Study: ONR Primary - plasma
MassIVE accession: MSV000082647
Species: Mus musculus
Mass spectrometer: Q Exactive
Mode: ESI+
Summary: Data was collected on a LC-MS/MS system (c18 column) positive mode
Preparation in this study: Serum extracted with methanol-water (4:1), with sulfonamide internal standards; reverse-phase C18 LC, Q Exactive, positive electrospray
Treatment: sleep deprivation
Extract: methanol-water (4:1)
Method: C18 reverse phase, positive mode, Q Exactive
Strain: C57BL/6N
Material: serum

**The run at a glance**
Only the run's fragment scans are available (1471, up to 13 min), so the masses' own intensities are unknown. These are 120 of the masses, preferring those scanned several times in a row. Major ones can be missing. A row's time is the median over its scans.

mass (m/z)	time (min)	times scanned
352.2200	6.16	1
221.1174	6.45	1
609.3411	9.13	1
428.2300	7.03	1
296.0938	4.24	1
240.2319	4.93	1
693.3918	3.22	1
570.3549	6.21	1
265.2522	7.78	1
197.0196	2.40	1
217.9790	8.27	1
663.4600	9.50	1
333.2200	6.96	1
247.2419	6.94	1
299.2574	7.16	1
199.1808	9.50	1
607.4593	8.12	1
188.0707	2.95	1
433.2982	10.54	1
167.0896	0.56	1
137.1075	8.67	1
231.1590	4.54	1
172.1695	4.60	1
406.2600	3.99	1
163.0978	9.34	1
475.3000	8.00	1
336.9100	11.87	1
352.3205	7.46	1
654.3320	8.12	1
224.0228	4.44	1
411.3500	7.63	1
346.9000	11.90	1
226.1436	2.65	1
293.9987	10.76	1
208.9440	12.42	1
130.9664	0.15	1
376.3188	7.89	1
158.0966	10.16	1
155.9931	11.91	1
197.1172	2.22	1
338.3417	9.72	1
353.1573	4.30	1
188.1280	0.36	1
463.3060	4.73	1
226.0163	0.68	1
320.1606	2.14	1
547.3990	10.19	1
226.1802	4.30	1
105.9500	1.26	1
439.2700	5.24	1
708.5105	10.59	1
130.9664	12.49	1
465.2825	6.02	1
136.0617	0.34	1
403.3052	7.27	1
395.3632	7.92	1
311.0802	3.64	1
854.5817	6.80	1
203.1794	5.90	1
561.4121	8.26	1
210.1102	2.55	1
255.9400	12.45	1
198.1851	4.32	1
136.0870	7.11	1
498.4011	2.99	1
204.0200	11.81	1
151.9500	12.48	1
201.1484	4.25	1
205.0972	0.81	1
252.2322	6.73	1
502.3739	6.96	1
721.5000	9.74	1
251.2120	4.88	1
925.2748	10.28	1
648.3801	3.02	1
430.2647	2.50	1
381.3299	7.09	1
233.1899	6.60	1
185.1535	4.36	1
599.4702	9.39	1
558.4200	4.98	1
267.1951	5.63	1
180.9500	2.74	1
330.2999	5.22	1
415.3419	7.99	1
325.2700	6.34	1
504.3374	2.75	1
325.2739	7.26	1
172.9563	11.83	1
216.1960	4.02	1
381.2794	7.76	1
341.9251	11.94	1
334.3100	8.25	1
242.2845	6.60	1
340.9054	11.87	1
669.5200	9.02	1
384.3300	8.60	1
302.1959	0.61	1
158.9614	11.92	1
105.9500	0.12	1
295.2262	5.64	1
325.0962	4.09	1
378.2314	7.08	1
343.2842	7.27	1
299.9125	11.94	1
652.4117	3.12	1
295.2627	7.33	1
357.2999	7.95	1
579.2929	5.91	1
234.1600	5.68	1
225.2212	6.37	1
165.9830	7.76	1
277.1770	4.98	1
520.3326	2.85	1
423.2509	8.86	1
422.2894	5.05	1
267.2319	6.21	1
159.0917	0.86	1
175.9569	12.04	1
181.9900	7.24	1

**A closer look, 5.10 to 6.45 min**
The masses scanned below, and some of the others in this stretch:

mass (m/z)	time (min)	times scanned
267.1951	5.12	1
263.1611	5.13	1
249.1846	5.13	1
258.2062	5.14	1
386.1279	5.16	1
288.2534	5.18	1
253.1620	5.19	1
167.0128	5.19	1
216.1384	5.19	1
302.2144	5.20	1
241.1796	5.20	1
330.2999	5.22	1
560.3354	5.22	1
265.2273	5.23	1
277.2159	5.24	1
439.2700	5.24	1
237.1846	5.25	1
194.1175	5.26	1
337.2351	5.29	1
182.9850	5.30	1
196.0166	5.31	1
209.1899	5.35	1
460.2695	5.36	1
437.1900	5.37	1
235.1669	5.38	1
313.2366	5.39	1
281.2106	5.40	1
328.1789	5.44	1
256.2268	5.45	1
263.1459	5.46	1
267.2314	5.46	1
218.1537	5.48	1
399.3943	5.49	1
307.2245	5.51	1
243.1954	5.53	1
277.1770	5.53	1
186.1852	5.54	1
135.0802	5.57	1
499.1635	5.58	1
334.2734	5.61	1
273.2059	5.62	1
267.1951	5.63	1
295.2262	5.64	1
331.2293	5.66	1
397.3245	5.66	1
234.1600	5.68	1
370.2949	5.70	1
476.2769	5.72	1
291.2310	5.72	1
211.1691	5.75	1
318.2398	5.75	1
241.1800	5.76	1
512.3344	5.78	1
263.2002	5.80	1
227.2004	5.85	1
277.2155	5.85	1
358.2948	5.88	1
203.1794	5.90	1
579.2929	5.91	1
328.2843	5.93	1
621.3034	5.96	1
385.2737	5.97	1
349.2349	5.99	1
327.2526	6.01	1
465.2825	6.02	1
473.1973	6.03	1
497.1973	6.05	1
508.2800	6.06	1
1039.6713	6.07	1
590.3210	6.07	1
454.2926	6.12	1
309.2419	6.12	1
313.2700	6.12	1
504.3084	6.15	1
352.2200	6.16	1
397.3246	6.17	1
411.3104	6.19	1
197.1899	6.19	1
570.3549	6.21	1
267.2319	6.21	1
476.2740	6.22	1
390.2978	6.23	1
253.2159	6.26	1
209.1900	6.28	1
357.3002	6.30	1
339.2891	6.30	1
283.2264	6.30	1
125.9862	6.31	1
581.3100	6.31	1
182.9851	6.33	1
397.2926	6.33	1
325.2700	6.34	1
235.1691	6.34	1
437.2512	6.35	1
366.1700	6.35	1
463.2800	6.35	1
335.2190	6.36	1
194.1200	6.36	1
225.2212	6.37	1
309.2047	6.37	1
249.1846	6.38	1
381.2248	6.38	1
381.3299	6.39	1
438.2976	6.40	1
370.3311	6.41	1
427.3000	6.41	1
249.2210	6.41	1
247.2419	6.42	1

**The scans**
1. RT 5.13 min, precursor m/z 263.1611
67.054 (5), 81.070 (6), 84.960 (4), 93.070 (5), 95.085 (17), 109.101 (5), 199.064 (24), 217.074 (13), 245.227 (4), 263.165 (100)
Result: Small ions: 109.101 C8H13+, 95.085 C7H11+, 93.070 C7H9+, 81.070 C6H9+, 67.054 C5H7+.

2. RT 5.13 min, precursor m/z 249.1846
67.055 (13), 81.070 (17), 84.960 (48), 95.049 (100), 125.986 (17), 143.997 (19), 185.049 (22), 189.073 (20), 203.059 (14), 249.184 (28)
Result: Ion formula C16H25O2+; adduct and structure open.

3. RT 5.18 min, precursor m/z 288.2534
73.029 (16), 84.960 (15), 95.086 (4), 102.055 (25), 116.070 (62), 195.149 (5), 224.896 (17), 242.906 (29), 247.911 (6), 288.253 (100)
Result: Tentatively 2-(dodecylamino)-3-hydroxybutanoic acid, CCCCCCCCCCCCNC(C(=O)O)C(C)O or a related isomer (C16H33NO3, [M+H]+). (p = 0.66).
Assigned peaks: 73.029 C3H5O2+; 95.086 C7H11+; 102.055 C4H8NO2+; 116.070 C5H10NO2+; 288.253 precursor

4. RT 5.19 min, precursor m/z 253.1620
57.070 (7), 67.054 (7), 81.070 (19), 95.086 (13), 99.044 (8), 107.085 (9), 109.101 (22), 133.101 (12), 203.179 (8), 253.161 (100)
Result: Candidate ion formulas, none certain: C15H25OS+, score 0.46. Small ions: 133.101 C10H13+, 109.101 C8H13+, 107.085 C8H11+, 95.086 C7H11+, 81.070 C6H9+, 67.054 C5H7+, 57.070 C4H9+.

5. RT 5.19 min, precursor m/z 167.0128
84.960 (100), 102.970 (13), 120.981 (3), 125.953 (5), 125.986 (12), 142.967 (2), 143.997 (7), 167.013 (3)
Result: Reads as inorganic or metal-containing ion. (p = 0.80)

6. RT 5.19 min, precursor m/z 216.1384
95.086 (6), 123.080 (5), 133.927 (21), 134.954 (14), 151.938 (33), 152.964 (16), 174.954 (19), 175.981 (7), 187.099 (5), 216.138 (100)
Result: Tentative composition C14H18NO+. The call may need more than this one scan. Much of the strong signal is not assigned to this ion.

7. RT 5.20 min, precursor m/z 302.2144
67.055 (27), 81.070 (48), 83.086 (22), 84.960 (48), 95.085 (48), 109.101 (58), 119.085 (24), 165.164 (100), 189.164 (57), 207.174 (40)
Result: Tentative composition C16H32NO2S+. (p = 0.81).
Assigned peaks: 67.055 C5H7+; 81.070 C6H9+; 83.086 C6H11+; 95.085 C7H11+; 109.101 C8H13+; 119.085 C9H11+; 165.164 C12H21+; 189.164 C14H21+; 207.174 C14H23O+

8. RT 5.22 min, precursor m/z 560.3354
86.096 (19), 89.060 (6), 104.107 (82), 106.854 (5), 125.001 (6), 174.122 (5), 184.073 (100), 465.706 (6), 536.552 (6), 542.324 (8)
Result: Ion C28H51NO8P+, likely [M+H]+ of C28H50NO8P; structure open. (p = 0.96). Class: Glycerophospholipids.
Assigned peaks: 86.096 C5H12N+; 104.107 C5H14NO+; 125.001 C2H6O4P+; 184.073 C5H15NO4P+; 542.324 C28H49NO7P+ (loss of H2O)

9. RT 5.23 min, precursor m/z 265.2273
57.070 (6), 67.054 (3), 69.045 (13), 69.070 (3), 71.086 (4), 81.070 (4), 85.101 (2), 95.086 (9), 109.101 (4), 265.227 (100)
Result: Ion C16H29N2O+, likely [M+H]+ of C16H28N2O; structure open. (p = 0.84).
Chance of each structure for C16H28N2O [M+H]+: CCCCCCCCCCC(=O)CCn1ccnc1 (in silico) 0.09; 1-imidazol-1-yltridecan-1-one, CCCCCCCCCCCCC(=O)n1ccnc1 0.09; not listed 0.82
Assigned peaks: 57.070 C4H9+; 67.054 C5H7+; 69.045 C3H5N2+; 69.070 C5H9+; 71.086 C5H11+; 81.070 C6H9+; 85.101 C6H13+; 95.086 C7H11+; 109.101 C8H13+; 265.227 precursor

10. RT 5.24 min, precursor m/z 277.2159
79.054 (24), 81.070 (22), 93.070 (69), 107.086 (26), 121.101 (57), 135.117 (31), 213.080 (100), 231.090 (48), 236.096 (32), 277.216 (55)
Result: Ion formula C18H29O2+; adduct and structure open. (p = 1.00).
Assigned peaks: 79.054 C6H7+; 81.070 C6H9+; 93.070 C7H9+; 107.086 C8H11+; 121.101 C9H13+; 135.117 C10H15+; 277.216 precursor

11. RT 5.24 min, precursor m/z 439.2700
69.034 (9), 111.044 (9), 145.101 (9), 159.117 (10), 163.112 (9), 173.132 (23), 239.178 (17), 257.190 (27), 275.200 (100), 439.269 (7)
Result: Tentative composition C24H39O7+. (p = 0.78).
Assigned peaks: 69.034 C4H5O+; 111.044 C6H7O2+; 145.101 C11H13+; 159.117 C12H15+; 163.112 C11H15O+; 173.132 C13H17+; 257.190 C18H25O+; 275.200 C18H27O2+; 439.269 precursor

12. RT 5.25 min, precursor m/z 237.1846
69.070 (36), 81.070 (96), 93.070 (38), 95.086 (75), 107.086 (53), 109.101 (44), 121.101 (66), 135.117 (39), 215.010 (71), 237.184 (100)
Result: Ion C15H25O2+, likely [M+H]+ of C15H24O2; structure open. (p = 0.84).
Chance of each structure for C15H24O2 [M+H]+: farnesoic acid, CC(C)=CCCC(C)=CCCC(C)=CC(=O)O 0.40; CC(C)=CCCC(C)C12C=CC(C)(CC1)OO2 0.03; not listed 0.57
Assigned peaks: 69.070 C5H9+; 81.070 C6H9+; 93.070 C7H9+; 95.086 C7H11+; 107.086 C8H11+; 109.101 C8H13+; 121.101 C9H13+; 135.117 C10H15+; 237.184 precursor

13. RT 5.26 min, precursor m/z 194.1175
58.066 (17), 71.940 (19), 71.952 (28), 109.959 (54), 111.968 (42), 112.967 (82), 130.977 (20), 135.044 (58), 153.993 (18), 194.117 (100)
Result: Ion formula C11H16NO2+; adduct and structure open. This scan alone may not settle the call. Much of the strong signal is not assigned to this ion.

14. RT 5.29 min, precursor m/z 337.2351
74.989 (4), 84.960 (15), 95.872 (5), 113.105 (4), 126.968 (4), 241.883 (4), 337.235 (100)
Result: Tentative composition C18H34NaO4+. This scan alone may not settle the call.

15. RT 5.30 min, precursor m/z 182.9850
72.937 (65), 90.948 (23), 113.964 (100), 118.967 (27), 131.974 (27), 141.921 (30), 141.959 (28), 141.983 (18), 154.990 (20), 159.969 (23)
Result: Reads as inorganic or metal-containing ion. (p = 0.80)

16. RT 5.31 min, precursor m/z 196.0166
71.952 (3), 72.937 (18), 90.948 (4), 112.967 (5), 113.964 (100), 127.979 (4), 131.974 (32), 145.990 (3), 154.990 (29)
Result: Reads as inorganic or metal-containing ion. (p = 0.80)

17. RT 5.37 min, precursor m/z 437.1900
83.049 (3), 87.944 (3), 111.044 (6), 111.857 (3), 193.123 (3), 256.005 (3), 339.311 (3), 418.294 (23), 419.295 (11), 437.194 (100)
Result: Small ions: 111.044 C6H7O2+, 83.049 C5H7O+.

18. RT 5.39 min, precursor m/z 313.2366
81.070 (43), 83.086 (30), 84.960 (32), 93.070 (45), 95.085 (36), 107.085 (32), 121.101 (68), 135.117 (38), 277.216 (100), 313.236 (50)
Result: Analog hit: FA 18:2;O3 | [M+H-H2O]+ | delta +2.0157 | +H2. (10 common, 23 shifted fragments) That gives C18H33O4+. Reads as two more hydrogens (a reduced form). The scaffold is a hypothesis.
Assigned peaks: 81.070 C6H9+; 83.086 C6H11+; 93.070 C7H9+; 95.085 C7H11+; 107.085 C8H11+; 121.101 C9H13+; 135.117 C10H15+; 277.216 C18H29O2+ (loss of 2 H2O); 313.236 precursor

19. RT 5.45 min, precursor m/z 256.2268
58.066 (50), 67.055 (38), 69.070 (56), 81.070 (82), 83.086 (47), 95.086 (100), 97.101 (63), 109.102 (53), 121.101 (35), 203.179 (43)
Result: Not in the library, but it fragments like FA 16:1 offset by +0.9952 = +N -CH. 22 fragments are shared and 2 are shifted. Formula C15H29NO2, [M+H]+. The scaffold is a hypothesis.
Assigned peaks: 58.066 C3H8N+; 67.055 C5H7+; 69.070 C5H9+; 81.070 C6H9+; 83.086 C6H11+; 95.086 C7H11+; 97.101 C7H13+; 109.102 C8H13+; 121.101 C9H13+

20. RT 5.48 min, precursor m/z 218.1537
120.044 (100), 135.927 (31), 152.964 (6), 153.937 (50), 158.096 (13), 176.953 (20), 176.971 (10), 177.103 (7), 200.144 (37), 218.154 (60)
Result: Ion formula C14H20NO+; adduct and structure open. (p = 0.99).
Assigned peaks: 120.044 C7H6NO+ (loss of C7H14); 158.096 C11H12N+ (loss of C3H8O); 200.144 C14H18N+ (loss of H2O); 218.154 precursor

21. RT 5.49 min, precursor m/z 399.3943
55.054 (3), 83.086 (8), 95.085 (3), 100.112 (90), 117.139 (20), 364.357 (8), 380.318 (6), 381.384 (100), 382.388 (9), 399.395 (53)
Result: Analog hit: 3-hydroxyoctadecanoyl amylamine | CCCCCCCCCCCCCCCC(O)CC(=O)NCCCCC | [M+H]+ | delta +29.0265 | +CH3N. (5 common, 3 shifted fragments) Formula C24H50N2O2, [M+H]+. The link is tentative.
Assigned peaks: 55.054 C4H7+; 83.086 C6H11+; 95.085 C7H11+; 100.112 C6H14N+; 117.139 C6H17N2+; 381.384 C24H49N2O+ (loss of H2O); 399.395 precursor

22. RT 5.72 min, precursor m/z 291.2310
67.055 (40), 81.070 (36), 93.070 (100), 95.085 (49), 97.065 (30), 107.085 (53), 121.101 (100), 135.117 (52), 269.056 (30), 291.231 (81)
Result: Ion formula C19H31O2+; adduct and structure open. (p = 1.00). Class: Fatty Acyls.
Assigned peaks: 67.055 C5H7+; 81.070 C6H9+; 93.070 C7H9+; 95.085 C7H11+; 97.065 C6H9O+; 107.085 C8H11+; 121.101 C9H13+; 135.117 C10H15+; 291.231 precursor

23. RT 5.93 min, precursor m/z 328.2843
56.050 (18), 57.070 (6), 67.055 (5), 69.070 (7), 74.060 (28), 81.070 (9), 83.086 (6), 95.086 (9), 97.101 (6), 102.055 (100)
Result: Ion formula C19H38NO3+; adduct and structure open. (p = 0.96). Class: Carboxylic acids and derivatives.
Assigned peaks: 56.050 C3H6N+; 57.070 C4H9+; 67.055 C5H7+; 69.070 C5H9+; 74.060 C3H8NO+; 81.070 C6H9+; 83.086 C6H11+; 95.086 C7H11+; 97.101 C7H13+; 102.055 C4H8NO2+

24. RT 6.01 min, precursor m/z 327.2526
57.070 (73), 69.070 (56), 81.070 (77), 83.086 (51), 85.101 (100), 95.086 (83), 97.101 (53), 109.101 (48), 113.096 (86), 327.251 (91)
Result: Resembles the [M+H-H2O]+ spectrum of MG 14:0 (m/z 285.2424); the precursor differs by +C2H2O. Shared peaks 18, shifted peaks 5. That gives C19H35O4+. The scaffold is a hypothesis.
Assigned peaks: 57.070 C4H9+; 69.070 C5H9+; 81.070 C6H9+; 83.086 C6H11+; 85.101 C6H13+; 95.086 C7H11+; 97.101 C7H13+; 109.101 C8H13+; 113.096 C7H13O+; 327.251 precursor

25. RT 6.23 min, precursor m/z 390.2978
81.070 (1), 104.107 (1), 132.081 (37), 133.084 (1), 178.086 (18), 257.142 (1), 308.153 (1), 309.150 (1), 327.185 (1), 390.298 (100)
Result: Ion formula C22H41NNaO3+; adduct and structure open. This ion alone may not settle the call. (p = 0.92).
Assigned peaks: 132.081 C9H10N+; 390.298 precursor

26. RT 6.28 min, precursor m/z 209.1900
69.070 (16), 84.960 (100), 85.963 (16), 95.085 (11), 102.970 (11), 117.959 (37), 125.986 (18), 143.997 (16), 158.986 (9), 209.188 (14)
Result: Ion formula C14H25O+; adduct and structure open. Much of the strong signal is not assigned to this ion.

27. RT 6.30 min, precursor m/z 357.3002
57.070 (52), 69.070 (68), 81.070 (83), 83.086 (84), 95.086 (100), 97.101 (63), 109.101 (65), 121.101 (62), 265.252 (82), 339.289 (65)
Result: C21H40O4, seen as [M+H]+: MG 18:1. (monoacylglycerol).
Assigned peaks: 57.070 C4H9+; 69.070 C5H9+; 81.070 C6H9+; 83.086 C6H11+; 95.086 C7H11+; 97.101 C7H13+; 109.101 C8H13+; 121.101 C9H13+; 265.252 C18H33O+ (loss of C3H8O3); 339.289 C21H39O3+ (loss of H2O)

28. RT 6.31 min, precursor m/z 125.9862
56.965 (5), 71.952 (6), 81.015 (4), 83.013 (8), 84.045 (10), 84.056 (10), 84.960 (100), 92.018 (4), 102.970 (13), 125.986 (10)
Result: Reads as calcium adduct ion (CaC3H4NO2+). (p = 0.65)

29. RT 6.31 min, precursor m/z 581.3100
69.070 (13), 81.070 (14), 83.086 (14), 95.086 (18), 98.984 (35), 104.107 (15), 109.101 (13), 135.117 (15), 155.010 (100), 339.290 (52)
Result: A weak lead: LPI 18:1, C27H51O12P, [M+H-H2O]+. (p = 0.54).
Assigned peaks: 69.070 C5H9+; 81.070 C6H9+; 83.086 C6H11+; 95.086 C7H11+; 98.984 H4O4P+; 109.101 C8H13+; 135.117 C10H15+; 155.010 C3H8O5P+; 339.290 C21H39O3+

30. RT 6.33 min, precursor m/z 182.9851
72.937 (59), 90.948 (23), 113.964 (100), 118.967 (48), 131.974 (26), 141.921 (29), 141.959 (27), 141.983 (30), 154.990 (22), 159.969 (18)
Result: Reads as inorganic or metal-containing ion. (p = 0.80)

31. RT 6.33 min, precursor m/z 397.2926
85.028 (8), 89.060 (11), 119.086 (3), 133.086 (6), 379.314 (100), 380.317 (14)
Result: Small ions: 133.086 C6H13O3+, 89.060 C4H9O2+, 85.028 C4H5O2+.

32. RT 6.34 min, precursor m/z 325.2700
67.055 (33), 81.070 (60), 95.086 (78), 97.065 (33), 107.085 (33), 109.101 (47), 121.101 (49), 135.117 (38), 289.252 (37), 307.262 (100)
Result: Small ions: 121.101 C9H13+, 109.101 C8H13+, 107.085 C8H11+, 97.065 C6H9O+, 95.086 C7H11+, 81.070 C6H9+, 67.055 C5H7+.

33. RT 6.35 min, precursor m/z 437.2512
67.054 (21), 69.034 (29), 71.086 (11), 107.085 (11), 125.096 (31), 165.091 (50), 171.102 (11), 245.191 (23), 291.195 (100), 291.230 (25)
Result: Tentative composition C24H37O7+. (p = 0.53).
Assigned peaks: 67.054 C5H7+; 69.034 C4H5O+; 71.086 C5H11+; 107.085 C8H11+; 125.096 C8H13O+; 165.091 C10H13O2+; 171.102 C9H15O3+; 245.191 C17H25O+; 291.195 C18H27O3+

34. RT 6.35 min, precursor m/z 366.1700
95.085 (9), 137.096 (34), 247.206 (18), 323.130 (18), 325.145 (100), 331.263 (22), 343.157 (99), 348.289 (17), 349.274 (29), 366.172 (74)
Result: Small ions: 137.096 C9H13O+, 95.085 C7H11+.

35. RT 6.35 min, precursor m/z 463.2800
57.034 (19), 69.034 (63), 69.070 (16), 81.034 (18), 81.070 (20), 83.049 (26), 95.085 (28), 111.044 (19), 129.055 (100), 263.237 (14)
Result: Small ions: 129.055 C6H9O3+, 111.044 C6H7O2+, 95.085 C7H11+, 83.049 C5H7O+, 81.070 C6H9+, 81.034 C5H5O+, 69.070 C5H9+, 69.034 C4H5O+, 57.034 C3H5O+.

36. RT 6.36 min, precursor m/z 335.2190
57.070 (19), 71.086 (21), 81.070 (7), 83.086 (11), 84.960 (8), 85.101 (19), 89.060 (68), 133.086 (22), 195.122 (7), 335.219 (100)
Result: Tentative composition C18H32NaO4+. (p = 0.50).
Assigned peaks: 57.070 C4H9+; 71.086 C5H11+; 81.070 C6H9+; 83.086 C6H11+; 85.101 C6H13+; 335.219 precursor

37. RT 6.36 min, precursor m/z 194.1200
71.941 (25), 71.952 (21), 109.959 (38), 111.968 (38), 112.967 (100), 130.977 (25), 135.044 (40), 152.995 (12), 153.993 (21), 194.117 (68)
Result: Ion C11H16NO2+, likely [M+H]+ of C11H15NO2; structure open. Much of the strong signal is not assigned to this ion.

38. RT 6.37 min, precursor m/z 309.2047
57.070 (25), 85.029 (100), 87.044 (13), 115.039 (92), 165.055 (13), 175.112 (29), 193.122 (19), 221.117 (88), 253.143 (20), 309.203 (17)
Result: Ion C18H29O4+, likely [M+H]+ of C18H28O4; structure open. (p = 0.82).
Assigned peaks: 57.070 C4H9+; 85.029 C4H5O2+; 87.044 C4H7O2+; 115.039 C5H7O3+; 165.055 C9H9O3+; 175.112 C12H15O+; 193.122 C12H17O2+; 221.117 C13H17O3+ (loss of C5H12O); 253.143 C14H21O4+ (loss of C4H8); 309.203 precursor

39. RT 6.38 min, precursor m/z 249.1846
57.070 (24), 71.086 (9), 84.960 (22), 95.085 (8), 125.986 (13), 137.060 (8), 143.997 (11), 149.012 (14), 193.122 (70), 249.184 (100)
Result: Ion C16H25O2+, likely [M+H]+ of C16H24O2; structure open. (p = 0.80).
Chance of each structure for C16H24O2 [M+H]+: 3',5'-Bis(tert-butyl)-4'-hydroxyacetophenone, CC(=O)c1cc(C(C)(C)C)c(O)c(C(C)(C)C)c1 0.24; not listed 0.76
Assigned peaks: 57.070 C4H9+; 71.086 C5H11+; 95.085 C7H11+; 137.060 C8H9O2+; 193.122 C12H17O2+ (loss of C4H8); 249.184 precursor

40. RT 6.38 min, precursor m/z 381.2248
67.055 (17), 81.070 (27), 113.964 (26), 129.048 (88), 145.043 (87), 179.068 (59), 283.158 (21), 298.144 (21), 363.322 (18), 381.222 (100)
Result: Ion formula C19H34NaO6+; adduct and structure open. This scan alone may not settle the call.

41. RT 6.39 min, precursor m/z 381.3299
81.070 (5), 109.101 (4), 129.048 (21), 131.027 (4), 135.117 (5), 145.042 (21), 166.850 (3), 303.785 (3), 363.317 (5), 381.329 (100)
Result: Small ions: 135.117 C10H15+, 109.101 C8H13+, 81.070 C6H9+.

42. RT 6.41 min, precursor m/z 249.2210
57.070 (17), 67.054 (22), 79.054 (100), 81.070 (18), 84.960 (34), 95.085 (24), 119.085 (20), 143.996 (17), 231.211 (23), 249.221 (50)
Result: Ion formula C17H29O+; adduct and structure open. (p = 0.99).
Assigned peaks: 57.070 C4H9+; 67.054 C5H7+; 79.054 C6H7+; 81.070 C6H9+; 95.085 C7H11+; 119.085 C9H11+; 231.211 C17H27+ (loss of H2O); 249.221 precursor

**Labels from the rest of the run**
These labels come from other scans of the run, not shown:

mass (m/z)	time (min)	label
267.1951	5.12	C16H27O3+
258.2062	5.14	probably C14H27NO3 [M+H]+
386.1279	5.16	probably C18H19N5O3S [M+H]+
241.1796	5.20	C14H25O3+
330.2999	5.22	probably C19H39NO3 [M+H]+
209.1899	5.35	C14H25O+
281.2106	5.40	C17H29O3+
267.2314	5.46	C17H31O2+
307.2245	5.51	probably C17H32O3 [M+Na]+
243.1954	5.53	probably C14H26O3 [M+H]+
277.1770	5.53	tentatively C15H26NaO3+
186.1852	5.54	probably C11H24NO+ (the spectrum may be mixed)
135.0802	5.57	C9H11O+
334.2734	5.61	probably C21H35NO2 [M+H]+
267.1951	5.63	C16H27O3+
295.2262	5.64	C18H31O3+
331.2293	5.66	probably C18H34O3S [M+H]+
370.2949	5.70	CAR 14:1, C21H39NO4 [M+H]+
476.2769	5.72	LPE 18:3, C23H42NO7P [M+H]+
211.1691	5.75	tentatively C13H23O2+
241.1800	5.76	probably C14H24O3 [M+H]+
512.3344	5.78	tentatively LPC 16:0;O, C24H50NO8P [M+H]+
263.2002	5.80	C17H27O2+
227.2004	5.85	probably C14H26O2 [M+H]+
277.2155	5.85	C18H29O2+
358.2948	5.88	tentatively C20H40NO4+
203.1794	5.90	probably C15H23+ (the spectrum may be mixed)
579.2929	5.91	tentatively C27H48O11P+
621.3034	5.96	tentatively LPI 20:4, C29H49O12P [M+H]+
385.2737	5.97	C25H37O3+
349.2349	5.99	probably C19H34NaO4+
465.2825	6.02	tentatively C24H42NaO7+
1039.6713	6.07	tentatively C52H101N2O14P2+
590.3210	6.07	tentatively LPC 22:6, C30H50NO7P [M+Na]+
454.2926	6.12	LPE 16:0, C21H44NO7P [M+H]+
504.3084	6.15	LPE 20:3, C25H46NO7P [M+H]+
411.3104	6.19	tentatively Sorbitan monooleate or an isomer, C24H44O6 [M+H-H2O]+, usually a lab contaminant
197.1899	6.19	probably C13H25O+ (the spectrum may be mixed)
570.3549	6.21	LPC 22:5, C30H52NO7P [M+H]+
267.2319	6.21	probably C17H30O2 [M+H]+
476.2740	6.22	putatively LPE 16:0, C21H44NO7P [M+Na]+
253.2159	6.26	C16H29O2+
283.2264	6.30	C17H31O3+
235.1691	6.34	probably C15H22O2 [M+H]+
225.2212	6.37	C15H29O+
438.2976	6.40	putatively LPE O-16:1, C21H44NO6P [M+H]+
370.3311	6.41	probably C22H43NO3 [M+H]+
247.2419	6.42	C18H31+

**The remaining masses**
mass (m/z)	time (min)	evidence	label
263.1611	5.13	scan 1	unassigned
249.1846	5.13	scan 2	probably C16H25O2+
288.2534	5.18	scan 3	tentatively 2-(dodecylamino)-3-hydroxybutanoic acid or an isomer, C16H33NO3 [M+H]+
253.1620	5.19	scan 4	unassigned
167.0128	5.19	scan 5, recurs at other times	probably an inorganic or metal-containing ion (perhaps background, or a peak's tail)
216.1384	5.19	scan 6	tentatively C14H18NO+ (the spectrum may be mixed)
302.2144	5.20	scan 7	tentatively C16H32NO2S+
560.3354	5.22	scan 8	probably C28H50NO8P [M+H]+
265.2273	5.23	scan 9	probably C16H28N2O [M+H]+
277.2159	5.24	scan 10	C18H29O2+
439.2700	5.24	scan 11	tentatively C24H39O7+
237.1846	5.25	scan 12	probably C15H24O2 [M+H]+
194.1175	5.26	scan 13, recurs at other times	probably C11H16NO2+ (the spectrum may be mixed) (perhaps background, or a peak's tail)
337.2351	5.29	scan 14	tentatively C18H34NaO4+
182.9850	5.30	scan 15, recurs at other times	probably an inorganic or metal-containing ion (perhaps background, or a peak's tail)
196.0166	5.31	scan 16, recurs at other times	probably an inorganic or metal-containing ion (perhaps background, or a peak's tail)
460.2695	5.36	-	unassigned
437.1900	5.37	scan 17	unassigned
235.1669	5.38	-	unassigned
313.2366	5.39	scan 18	C18H33O4+
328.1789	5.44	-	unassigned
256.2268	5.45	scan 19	probably C15H29NO2 [M+H]+
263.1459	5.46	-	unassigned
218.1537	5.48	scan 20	C14H20NO+
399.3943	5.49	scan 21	probably C24H50N2O2 [M+H]+
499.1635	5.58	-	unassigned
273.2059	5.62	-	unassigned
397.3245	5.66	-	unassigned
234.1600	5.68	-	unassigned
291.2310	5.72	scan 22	C19H31O2+
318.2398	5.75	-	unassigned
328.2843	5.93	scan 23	C19H38NO3+
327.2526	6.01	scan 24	C19H35O4+
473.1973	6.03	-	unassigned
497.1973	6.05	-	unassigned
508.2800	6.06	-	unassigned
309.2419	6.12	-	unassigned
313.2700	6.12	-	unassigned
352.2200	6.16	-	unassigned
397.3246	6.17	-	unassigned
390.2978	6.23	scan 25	probably C22H41NNaO3+
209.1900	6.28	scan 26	probably C14H25O+ (the spectrum may be mixed)
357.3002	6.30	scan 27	putatively MG 18:1, C21H40O4 [M+H]+
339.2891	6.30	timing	probably [M+H-H2O]+ of the molecule that gives 357.3002 (putatively MG 18:1)
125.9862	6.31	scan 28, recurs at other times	probably a calcium adduct ion (perhaps background, or a peak's tail)
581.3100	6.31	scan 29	tentatively LPI 18:1, C27H51O12P [M+H-H2O]+
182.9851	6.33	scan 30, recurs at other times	probably an inorganic or metal-containing ion (perhaps background, or a peak's tail)
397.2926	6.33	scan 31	unassigned
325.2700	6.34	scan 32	unassigned
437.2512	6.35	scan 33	tentatively C24H37O7+
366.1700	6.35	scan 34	unassigned
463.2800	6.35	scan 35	unassigned
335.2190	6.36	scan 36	tentatively C18H32NaO4+
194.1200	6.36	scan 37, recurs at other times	probably C11H15NO2 [M+H]+ (the spectrum may be mixed) (perhaps background, or a peak's tail)
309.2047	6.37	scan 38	probably C18H28O4 [M+H]+
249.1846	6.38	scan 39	probably C16H24O2 [M+H]+
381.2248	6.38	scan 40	probably C19H34NaO6+
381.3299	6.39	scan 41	unassigned
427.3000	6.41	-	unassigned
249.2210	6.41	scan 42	C17H29O+

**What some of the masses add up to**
- At 6.30 min, 2 masses probably come from one molecule, putatively MG 18:1 (C21H40O4): 357.3002 [M+H]+ and 339.2891 [M+H-H2O]+.